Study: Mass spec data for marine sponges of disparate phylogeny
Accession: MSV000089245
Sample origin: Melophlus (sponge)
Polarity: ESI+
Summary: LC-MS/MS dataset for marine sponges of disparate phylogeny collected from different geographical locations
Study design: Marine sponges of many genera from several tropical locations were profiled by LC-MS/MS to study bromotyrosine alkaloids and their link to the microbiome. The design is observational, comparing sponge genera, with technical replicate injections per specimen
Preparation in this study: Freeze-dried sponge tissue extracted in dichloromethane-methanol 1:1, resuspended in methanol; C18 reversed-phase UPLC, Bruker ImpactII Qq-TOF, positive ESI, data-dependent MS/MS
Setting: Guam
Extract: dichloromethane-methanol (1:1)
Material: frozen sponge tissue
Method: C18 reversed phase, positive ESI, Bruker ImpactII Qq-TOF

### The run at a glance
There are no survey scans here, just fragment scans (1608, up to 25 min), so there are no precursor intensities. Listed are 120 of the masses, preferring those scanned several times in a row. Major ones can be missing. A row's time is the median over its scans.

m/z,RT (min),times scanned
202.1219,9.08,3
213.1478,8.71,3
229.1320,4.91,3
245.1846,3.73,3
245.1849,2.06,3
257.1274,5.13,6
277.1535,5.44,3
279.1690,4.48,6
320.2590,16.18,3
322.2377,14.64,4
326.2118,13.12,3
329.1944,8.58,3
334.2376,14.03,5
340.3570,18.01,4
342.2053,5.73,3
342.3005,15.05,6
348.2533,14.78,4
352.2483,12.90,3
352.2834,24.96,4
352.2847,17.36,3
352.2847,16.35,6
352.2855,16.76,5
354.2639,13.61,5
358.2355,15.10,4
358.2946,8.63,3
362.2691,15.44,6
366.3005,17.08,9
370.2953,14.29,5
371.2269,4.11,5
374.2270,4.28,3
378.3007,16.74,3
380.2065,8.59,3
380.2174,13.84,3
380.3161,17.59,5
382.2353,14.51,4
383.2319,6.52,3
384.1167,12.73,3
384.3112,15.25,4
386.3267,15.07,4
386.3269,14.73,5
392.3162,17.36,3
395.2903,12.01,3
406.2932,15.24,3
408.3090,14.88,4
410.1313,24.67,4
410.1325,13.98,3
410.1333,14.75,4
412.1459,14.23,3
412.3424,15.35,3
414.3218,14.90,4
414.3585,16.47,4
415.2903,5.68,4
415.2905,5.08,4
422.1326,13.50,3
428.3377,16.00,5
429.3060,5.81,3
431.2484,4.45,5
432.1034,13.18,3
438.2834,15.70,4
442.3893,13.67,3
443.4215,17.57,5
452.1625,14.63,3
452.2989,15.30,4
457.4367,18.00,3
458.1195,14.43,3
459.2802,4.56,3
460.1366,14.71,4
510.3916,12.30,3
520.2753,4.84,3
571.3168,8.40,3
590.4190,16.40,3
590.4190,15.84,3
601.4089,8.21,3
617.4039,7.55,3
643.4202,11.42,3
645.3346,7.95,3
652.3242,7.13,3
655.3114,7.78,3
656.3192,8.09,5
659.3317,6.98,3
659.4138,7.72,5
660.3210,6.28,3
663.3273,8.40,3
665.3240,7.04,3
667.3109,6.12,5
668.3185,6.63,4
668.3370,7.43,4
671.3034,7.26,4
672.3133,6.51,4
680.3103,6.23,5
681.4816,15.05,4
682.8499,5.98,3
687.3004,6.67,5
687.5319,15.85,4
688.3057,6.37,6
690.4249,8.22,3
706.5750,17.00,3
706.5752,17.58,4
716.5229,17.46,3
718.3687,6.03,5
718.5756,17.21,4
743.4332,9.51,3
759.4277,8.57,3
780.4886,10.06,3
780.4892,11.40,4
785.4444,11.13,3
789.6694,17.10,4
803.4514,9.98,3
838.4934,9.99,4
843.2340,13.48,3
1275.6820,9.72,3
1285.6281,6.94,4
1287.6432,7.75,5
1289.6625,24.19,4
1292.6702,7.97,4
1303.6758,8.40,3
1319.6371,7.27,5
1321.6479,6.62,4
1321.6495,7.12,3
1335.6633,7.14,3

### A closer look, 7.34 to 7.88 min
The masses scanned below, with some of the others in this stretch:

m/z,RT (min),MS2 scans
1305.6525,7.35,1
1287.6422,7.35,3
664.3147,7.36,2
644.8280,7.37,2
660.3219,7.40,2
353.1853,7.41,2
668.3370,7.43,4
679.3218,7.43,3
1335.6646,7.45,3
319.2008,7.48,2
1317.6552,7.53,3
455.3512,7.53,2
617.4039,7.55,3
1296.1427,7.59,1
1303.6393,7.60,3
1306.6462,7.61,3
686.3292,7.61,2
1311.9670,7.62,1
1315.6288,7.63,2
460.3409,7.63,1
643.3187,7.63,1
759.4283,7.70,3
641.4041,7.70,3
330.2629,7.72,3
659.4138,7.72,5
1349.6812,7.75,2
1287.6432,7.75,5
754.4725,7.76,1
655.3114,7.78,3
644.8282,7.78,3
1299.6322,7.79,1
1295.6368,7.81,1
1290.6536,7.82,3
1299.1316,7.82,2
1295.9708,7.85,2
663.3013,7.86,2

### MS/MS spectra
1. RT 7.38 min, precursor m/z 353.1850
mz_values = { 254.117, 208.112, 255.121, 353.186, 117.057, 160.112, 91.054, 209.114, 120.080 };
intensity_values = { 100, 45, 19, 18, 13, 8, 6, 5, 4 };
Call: Ion C21H25N2O3+, likely [M+H]+ of C21H24N2O3; structure open. Confidence 0.97. Class: Carboxylic acids and derivatives.
Assigned peaks:
- 353.186 = C21H25N2O3+ precursor
- 254.117 = C16H16NO2+ loss of C5H9NO
- 208.112 = C15H14N+
- 160.112 = C11H14N+
- 120.080 = C8H10N+
- 117.057 = C8H7N+•
- 91.054 = C7H7+
Structure candidates for C21H24N2O3 [M+H]+, most likely first:
- 10% O=C(O)C(Cc1ccccc1)NC(C(=O)N1CCCC1)c1ccccc1 (in silico)
- 90% not listed

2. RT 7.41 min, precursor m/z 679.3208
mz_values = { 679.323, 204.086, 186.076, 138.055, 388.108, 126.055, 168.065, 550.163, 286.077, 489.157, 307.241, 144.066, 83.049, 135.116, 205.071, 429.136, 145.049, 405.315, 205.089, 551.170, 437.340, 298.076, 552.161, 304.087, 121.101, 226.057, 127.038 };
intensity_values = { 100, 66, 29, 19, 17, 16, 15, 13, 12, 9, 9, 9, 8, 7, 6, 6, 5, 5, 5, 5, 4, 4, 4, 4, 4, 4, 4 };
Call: Small ions: 135.116 C10H15+, 121.101 C9H13+.

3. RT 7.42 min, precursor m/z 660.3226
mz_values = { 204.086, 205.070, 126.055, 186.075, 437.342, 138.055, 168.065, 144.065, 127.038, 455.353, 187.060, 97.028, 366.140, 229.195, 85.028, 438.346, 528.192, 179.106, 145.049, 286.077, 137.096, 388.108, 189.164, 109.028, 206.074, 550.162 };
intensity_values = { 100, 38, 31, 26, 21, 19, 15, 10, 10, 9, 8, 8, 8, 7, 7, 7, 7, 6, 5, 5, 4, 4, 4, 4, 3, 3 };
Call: Small ions: 144.065 C6H10NO3+, 85.028 C4H5O2+. Candidate ion formulas, none certain: C31H50NO14+ 0.24.

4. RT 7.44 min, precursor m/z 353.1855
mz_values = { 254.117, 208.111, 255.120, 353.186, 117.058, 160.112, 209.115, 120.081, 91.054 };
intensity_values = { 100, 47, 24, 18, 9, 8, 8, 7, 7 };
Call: Ion C21H25N2O3+, likely [M+H]+ of C21H24N2O3; structure open. Confidence 0.97.
Assigned peaks:
- 353.186 = C21H25N2O3+ precursor
- 254.117 = C16H16NO2+ loss of C5H9NO
- 208.111 = C15H14N+
- 160.112 = C11H14N+
- 120.081 = C8H10N+
- 91.054 = C7H7+
Structure candidates for C21H24N2O3 [M+H]+, most likely first:
- 10% O=C(O)C(Cc1ccccc1)NC(C(=O)N1CCCC1)c1ccccc1 (in silico)
- 90% not listed

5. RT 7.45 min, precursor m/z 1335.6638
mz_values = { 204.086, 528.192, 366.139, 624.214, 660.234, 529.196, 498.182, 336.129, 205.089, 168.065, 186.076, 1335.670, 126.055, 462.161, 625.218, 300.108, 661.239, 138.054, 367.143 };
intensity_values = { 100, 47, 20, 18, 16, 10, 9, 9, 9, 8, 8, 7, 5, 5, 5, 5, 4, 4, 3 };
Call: Sarasinoside H2/I2, C63H102N2O28, [M+H]+, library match (level 2). SMILES COC1CC(C(C)CC(=O)C=C(C)C)C2(C)CCC3(O)C(=C12)CCC1C(C)(C)C(OC2OCC(OC4OC(CO)C(O)C(O)C4NC(C)=O)C(O)C2OC2OC(COC4OC(CO)C(O)C(O)C4OC4OC(CO)C(O)C(O)C4O)C(O)C(O)C2NC(C)=O)CCC13C No standard was run, so an isomer is possible. (Lipids and lipid-like molecules > Steroids and steroid derivatives).
Assigned peaks:
- 1335.670 = C63H103N2O28+ precursor
- 462.161 = C19H28NO12+
- 366.139 = C14H24NO10+
- 336.129 = C13H22NO9+
- 300.108 = C13H18NO7+
- 204.086 = C8H14NO5+
- 186.076 = C8H12NO4+
- 168.065 = C8H10NO3+
- 138.054 = C7H8NO2+
- 126.055 = C6H8NO2+

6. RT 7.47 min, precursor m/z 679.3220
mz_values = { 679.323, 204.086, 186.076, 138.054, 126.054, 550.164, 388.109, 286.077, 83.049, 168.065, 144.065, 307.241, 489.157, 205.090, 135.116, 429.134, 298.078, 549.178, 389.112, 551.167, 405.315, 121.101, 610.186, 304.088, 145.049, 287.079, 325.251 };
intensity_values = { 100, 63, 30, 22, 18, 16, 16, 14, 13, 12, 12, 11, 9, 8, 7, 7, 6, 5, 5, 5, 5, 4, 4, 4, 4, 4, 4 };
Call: Small ions: 144.065 C6H10NO3+, 135.116 C10H15+, 121.101 C9H13+.

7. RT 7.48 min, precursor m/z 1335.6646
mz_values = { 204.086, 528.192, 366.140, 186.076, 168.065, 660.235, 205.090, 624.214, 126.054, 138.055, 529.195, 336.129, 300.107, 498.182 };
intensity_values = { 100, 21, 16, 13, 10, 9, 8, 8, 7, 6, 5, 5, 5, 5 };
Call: C63H102N2O28, seen as [M+H]+. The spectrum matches Sarasinoside H2/I2, COC1CC(C(C)CC(=O)C=C(C)C)C2(C)CCC3(O)C(=C12)CCC1C(C)(C)C(OC2OCC(OC4OC(CO)C(O)C(O)C4NC(C)=O)C(O)C2OC2OC(COC4OC(CO)C(O)C(O)C4OC4OC(CO)C(O)C(O)C4O)C(O)C(O)C2NC(C)=O)CCC13C (MSI level 2). A positional isomer or stereoisomer could give the same spectrum.
Assigned peaks:
- 366.140 = C14H24NO10+
- 336.129 = C13H22NO9+
- 300.107 = C13H18NO7+
- 204.086 = C8H14NO5+
- 186.076 = C8H12NO4+
- 168.065 = C8H10NO3+
- 138.055 = C7H8NO2+
- 126.054 = C6H8NO2+

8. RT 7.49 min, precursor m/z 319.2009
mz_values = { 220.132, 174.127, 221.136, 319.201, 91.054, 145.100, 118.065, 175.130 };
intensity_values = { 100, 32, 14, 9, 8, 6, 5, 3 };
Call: Tentative composition C18H27N2O3+. Confidence 0.54.
Assigned peaks:
- 319.201 = C18H27N2O3+ precursor
- 220.132 = C13H18NO2+ loss of C5H9NO
- 174.127 = C12H16N+
- 145.100 = C11H13+
- 118.065 = C8H8N+
- 91.054 = C7H7+

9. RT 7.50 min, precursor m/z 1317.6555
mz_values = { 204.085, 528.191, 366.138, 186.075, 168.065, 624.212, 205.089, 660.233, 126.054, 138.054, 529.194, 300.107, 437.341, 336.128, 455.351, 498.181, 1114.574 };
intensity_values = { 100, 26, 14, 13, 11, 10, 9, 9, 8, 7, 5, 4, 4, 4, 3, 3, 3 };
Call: [M+H-H2O]+ of C63H102N2O28; probably Sarasinoside H2/I2, COC1CC(C(C)CC(=O)C=C(C)C)C2(C)CCC3(O)C(=C12)CCC1C(C)(C)C(OC2OCC(OC4OC(CO)C(O)C(O)C4NC(C)=O)C(O)C2OC2OC(COC4OC(CO)C(O)C(O)C4OC4OC(CO)C(O)C(O)C4O)C(O)C(O)C2NC(C)=O)CCC13C or a near isomer. Confidence 0.78. Class: Steroids and steroid derivatives.
Assigned peaks:
- 366.138 = C14H24NO10+
- 300.107 = C13H18NO7+
- 204.085 = C8H14NO5+
- 186.075 = C8H12NO4+
- 168.065 = C8H10NO3+
- 138.054 = C7H8NO2+
- 126.054 = C6H8NO2+
Structure candidates for C63H102N2O28 [M+H-H2O]+, most likely first:
- 11% Sarasinoside H2/I2, COC1CC(C(C)CC(=O)C=C(C)C)C2(C)CCC3(O)C(=C12)CCC1C(C)(C)C(OC2OCC(OC4OC(CO)C(O)C(O)C4NC(C)=O)C(O)C2OC2OC(COC4OC(CO)C(O)C(O)C4OC4OC(CO)C(O)C(O)C4O)C(O)C(O)C2NC(C)=O)CCC13C
- 89% not listed

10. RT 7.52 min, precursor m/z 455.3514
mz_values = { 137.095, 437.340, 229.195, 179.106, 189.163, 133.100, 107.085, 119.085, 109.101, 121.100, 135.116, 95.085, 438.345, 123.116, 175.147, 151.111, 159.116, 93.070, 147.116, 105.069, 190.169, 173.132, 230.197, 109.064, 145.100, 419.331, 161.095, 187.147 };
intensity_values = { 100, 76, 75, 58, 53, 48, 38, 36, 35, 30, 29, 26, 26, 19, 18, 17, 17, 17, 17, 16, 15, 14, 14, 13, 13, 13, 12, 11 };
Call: Ion formula C30H47O3+; adduct and structure open. Confidence 1.00. Class: Prenol lipids.
Assigned peaks:
- 437.340 = C30H45O2+ loss of H2O
- 419.331 = C30H43O+ loss of 2 H2O
- 229.195 = C17H25+
- 189.163 = C14H21+
- 187.147 = C14H19+
- 179.106 = C11H15O2+
- 175.147 = C13H19+
- 173.132 = C13H17+
- 161.095 = C11H13O+
- 159.116 = C12H15+
- 151.111 = C10H15O+
- 147.116 = C11H15+
- 145.100 = C11H13+
- 137.095 = C9H13O+
- 135.116 = C10H15+
- 133.100 = C10H13+
- 123.116 = C9H15+
- 121.100 = C9H13+
- 119.085 = C9H11+
- 109.101 = C8H13+
- 109.064 = C7H9O+
- 107.085 = C8H11+
- 105.069 = C8H9+
- 95.085 = C7H11+
- 93.070 = C7H9+

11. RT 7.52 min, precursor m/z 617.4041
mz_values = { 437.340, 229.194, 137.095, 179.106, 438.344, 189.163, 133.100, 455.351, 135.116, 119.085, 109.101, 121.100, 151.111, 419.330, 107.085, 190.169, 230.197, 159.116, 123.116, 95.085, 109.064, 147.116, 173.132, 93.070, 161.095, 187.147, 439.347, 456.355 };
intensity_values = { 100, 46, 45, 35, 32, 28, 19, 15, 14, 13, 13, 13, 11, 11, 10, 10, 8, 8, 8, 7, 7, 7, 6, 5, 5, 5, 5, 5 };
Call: Tentative composition C36H57O8+. Confidence 0.81.
Assigned peaks:
- 455.351 = C30H47O3+
- 437.340 = C30H45O2+
- 419.330 = C30H43O+
- 229.194 = C17H25+
- 189.163 = C14H21+
- 187.147 = C14H19+
- 179.106 = C11H15O2+
- 173.132 = C13H17+
- 161.095 = C11H13O+
- 159.116 = C12H15+
- 151.111 = C10H15O+
- 147.116 = C11H15+
- 137.095 = C9H13O+
- 135.116 = C10H15+
- 133.100 = C10H13+
- 123.116 = C9H15+
- 121.100 = C9H13+
- 119.085 = C9H11+
- 109.101 = C8H13+
- 109.064 = C7H9O+
- 107.085 = C8H11+
- 95.085 = C7H11+
- 93.070 = C7H9+

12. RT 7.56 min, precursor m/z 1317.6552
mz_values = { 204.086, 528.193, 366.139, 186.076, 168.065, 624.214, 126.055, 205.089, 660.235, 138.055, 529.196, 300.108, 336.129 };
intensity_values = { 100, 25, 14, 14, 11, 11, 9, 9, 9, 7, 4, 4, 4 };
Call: [M+H-H2O]+ of C63H102N2O28; probably Sarasinoside H2/I2, COC1CC(C(C)CC(=O)C=C(C)C)C2(C)CCC3(O)C(=C12)CCC1C(C)(C)C(OC2OCC(OC4OC(CO)C(O)C(O)C4NC(C)=O)C(O)C2OC2OC(COC4OC(CO)C(O)C(O)C4OC4OC(CO)C(O)C(O)C4O)C(O)C(O)C2NC(C)=O)CCC13C or a near isomer. Confidence 0.78.
Assigned peaks:
- 366.139 = C14H24NO10+
- 300.108 = C13H18NO7+
- 204.086 = C8H14NO5+
- 186.076 = C8H12NO4+
- 168.065 = C8H10NO3+
- 138.055 = C7H8NO2+
- 126.055 = C6H8NO2+
Structure candidates for C63H102N2O28 [M+H-H2O]+, most likely first:
- 11% Sarasinoside H2/I2, COC1CC(C(C)CC(=O)C=C(C)C)C2(C)CCC3(O)C(=C12)CCC1C(C)(C)C(OC2OCC(OC4OC(CO)C(O)C(O)C4NC(C)=O)C(O)C2OC2OC(COC4OC(CO)C(O)C(O)C4OC4OC(CO)C(O)C(O)C4O)C(O)C(O)C2NC(C)=O)CCC13C
- 89% not listed

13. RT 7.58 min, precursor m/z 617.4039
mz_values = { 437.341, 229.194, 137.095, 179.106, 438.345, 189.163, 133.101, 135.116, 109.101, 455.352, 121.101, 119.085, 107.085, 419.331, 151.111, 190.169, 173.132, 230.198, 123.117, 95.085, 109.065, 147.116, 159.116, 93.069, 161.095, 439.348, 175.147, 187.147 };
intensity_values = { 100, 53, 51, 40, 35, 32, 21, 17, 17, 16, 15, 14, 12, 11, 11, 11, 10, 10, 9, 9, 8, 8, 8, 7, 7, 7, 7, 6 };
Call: Tentative composition C36H57O8+. Confidence 0.81.
Assigned peaks:
- 455.352 = C30H47O3+
- 437.341 = C30H45O2+
- 419.331 = C30H43O+
- 229.194 = C17H25+
- 189.163 = C14H21+
- 187.147 = C14H19+
- 179.106 = C11H15O2+
- 175.147 = C13H19+
- 173.132 = C13H17+
- 161.095 = C11H13O+
- 159.116 = C12H15+
- 151.111 = C10H15O+
- 147.116 = C11H15+
- 137.095 = C9H13O+
- 135.116 = C10H15+
- 133.101 = C10H13+
- 123.117 = C9H15+
- 121.101 = C9H13+
- 119.085 = C9H11+
- 109.101 = C8H13+
- 109.065 = C7H9O+
- 107.085 = C8H11+
- 95.085 = C7H11+
- 93.069 = C7H9+

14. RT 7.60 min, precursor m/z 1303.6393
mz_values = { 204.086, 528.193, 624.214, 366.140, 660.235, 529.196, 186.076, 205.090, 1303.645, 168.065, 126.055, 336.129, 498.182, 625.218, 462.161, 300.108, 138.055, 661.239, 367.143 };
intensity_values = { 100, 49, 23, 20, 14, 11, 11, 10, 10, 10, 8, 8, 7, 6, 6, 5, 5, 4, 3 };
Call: Tentatively Sarasinoside M, CC(=O)NC1C(OC2COC(OC3CCC4(C)C5=CCC6(C)C(=C(CCC4C3(C)C)O5)CCC6C(C)CC(=O)C=C(C)C)C(OC3OC(COC4OC(CO)C(O)C(O)C4OC4OC(CO)C(O)C(O)C4O)C(O)C(O)C3NC(C)=O)C2O)OC(CO)C(O)C1O or a related isomer (C62H98N2O27, [M+H]+). Confidence 0.52.
Assigned peaks:
- 1303.645 = C62H99N2O27+ precursor
- 462.161 = C19H28NO12+
- 366.140 = C14H24NO10+
- 336.129 = C13H22NO9+
- 300.108 = C13H18NO7+
- 204.086 = C8H14NO5+
- 186.076 = C8H12NO4+
- 168.065 = C8H10NO3+
- 138.055 = C7H8NO2+
- 126.055 = C6H8NO2+
Structure candidates, most likely first:
- 7% Sarasinoside M, CC(=O)NC1C(OC2COC(OC3CCC4(C)C5=CCC6(C)C(=C(CCC4C3(C)C)O5)CCC6C(C)CC(=O)C=C(C)C)C(OC3OC(COC4OC(CO)C(O)C(O)C4OC4OC(CO)C(O)C(O)C4O)C(O)C(O)C3NC(C)=O)C2O)OC(CO)C(O)C1O as [M+H]+
- 5% Sarasinoside H1/I1/O/P/Q/R, CC(=O)NC1C(OC2COC(OC3CCC4(C)C(CCC5=C6C(O)CC(C(C)CC(=O)C=C(C)C)C6(C)CCC54O)C3(C)C)C(OC3OC(COC4OC(CO)C(O)C(O)C4OC4OC(CO)C(O)C(O)C4O)C(O)C(O)C3NC(C)=O)C2O)OC(CO)C(O)C1O as [M+H-H2O]+
- 88% not listed

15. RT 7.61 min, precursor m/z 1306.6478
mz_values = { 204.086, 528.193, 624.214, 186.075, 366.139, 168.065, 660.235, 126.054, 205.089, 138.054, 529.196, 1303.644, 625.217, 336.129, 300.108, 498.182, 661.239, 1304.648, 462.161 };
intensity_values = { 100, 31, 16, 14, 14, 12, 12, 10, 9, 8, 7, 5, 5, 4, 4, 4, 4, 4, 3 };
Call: Ion C61H100N3O27+, likely [M+NH4]+ of C61H96N2O27; structure open. Confidence 0.74.
Assigned peaks:
- 366.139 = C14H24NO10+
- 336.129 = C13H22NO9+
- 300.108 = C13H18NO7+
- 204.086 = C8H14NO5+
- 186.075 = C8H12NO4+
- 168.065 = C8H10NO3+
- 138.054 = C7H8NO2+
- 126.054 = C6H8NO2+

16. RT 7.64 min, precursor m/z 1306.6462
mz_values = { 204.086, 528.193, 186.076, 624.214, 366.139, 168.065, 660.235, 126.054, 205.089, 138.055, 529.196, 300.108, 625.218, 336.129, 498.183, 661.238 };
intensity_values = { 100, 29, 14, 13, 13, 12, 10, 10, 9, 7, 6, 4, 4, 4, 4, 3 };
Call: Ion C61H100N3O27+, likely [M+NH4]+ of C61H96N2O27; structure open. Confidence 0.74.
Assigned peaks:
- 366.139 = C14H24NO10+
- 204.086 = C8H14NO5+
- 186.076 = C8H12NO4+
- 168.065 = C8H10NO3+
- 138.055 = C7H8NO2+
- 126.054 = C6H8NO2+

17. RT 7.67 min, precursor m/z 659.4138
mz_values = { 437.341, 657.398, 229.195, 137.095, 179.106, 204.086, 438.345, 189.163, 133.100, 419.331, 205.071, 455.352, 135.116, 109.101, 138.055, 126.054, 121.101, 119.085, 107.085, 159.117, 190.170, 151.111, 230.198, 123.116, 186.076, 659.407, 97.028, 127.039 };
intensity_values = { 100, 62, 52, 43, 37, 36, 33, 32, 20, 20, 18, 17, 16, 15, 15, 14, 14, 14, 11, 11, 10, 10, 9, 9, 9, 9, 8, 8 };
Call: Ion C38H59O9+, likely [M+H]+ of C38H58O9; structure open. Confidence 0.84.
Assigned peaks:
- 659.407 = C38H59O9+ precursor
- 455.352 = C30H47O3+
- 437.341 = C30H45O2+
- 419.331 = C30H43O+
- 229.195 = C17H25+
- 205.071 = C8H13O6+
- 190.170 = C14H22+•
- 189.163 = C14H21+
- 179.106 = C11H15O2+
- 159.117 = C12H15+
- 151.111 = C10H15O+
- 137.095 = C9H13O+
- 135.116 = C10H15+
- 133.100 = C10H13+
- 127.039 = C6H7O3+
- 123.116 = C9H15+
- 121.101 = C9H13+
- 119.085 = C9H11+
- 109.101 = C8H13+
- 107.085 = C8H11+
- 97.028 = C5H5O2+

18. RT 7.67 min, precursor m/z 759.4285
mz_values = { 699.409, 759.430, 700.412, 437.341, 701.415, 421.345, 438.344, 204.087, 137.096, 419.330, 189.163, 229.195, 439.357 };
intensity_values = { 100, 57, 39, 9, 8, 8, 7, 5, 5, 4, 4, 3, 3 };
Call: Ion C40H64NaO12+, likely [M+Na]+ of C40H64O12; structure open. Confidence 0.87.
Assigned peaks:
- 759.430 = C40H64NaO12+ precursor
- 137.096 = C9H13O+

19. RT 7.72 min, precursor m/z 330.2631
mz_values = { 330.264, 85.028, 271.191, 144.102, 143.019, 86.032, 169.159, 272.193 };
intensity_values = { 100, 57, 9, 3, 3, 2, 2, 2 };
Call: Fragments are those of a acylcarnitine. Mass fits CAR 11:0, C18H35NO4, as [M+H]+.
Assigned peaks:
- 330.264 = C18H36NO4+ precursor
- 271.191 = C15H27O4+ loss of C3H9N
- 144.102 = C7H14NO2+
- 85.028 = C4H5O2+

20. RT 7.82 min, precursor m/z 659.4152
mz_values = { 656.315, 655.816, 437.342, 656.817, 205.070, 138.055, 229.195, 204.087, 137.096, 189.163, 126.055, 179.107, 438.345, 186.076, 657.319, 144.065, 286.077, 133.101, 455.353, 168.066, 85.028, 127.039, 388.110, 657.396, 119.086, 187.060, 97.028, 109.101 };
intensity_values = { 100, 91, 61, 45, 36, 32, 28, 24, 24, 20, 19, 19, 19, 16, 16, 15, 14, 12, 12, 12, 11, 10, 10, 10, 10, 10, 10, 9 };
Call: Tentative composition C38H59O9+. Some main peaks are unassigned, so the spectrum may be mixed.

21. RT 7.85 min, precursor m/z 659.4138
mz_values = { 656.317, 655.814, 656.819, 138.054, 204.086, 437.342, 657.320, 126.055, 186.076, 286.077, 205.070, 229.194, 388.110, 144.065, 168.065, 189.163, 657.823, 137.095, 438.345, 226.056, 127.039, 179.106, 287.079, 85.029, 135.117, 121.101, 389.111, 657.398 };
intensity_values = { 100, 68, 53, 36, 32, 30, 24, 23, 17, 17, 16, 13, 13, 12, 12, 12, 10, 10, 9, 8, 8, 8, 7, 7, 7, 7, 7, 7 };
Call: Tentative composition C38H59O9+. Some main peaks are unassigned, so the spectrum may be mixed.

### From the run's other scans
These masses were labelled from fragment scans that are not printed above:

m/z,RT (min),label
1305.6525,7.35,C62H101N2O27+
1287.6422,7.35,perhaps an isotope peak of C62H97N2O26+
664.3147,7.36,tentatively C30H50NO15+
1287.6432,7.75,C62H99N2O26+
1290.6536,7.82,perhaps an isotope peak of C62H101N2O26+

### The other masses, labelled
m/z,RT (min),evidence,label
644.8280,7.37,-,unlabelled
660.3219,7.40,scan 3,unlabelled
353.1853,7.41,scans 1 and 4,probably C21H24N2O3 [M+H]+
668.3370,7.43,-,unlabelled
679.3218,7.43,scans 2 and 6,unlabelled
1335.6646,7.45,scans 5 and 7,"putatively Sarasinoside H2/I2 or an isomer, C63H102N2O28 [M+H]+"
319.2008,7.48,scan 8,tentatively C18H27N2O3+
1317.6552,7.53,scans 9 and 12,"likely Sarasinoside H2/I2 or an isomer, C63H102N2O28 [M+H-H2O]+"
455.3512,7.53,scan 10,C30H47O3+
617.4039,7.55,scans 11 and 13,tentatively C36H57O8+
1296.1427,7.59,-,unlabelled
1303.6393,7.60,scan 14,"tentatively Sarasinoside M or an isomer, C62H98N2O27 [M+H]+"
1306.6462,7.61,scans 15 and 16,probably C61H96N2O27 [M+NH4]+
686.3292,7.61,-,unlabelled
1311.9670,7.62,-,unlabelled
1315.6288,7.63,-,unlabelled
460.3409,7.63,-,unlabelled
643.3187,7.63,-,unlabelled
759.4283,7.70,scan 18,probably C40H64O12 [M+Na]+
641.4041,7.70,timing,probably [M+H-H2O]+ of the molecule that gives 659.4138 (C38H58O9)
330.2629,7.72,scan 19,"CAR 11:0, C18H35NO4 [M+H]+"
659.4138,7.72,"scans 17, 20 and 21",probably C38H58O9 [M+H]+
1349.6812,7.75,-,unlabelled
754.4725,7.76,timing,probably [M+NH4]+ of the molecule that gives 759.4283 (C40H64O12)
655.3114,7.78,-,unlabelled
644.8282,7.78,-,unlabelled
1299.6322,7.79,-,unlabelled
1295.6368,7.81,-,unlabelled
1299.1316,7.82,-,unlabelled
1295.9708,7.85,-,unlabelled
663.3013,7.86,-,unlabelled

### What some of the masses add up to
- At 7.70 min, 2 masses probably come from one molecule, C40H64O12: 759.4283 [M+Na]+ and 754.4725 [M+NH4]+.
- At 7.72 min, 2 masses probably come from one molecule, C38H58O9: 659.4138 [M+H]+ and 641.4041 [M+H-H2O]+.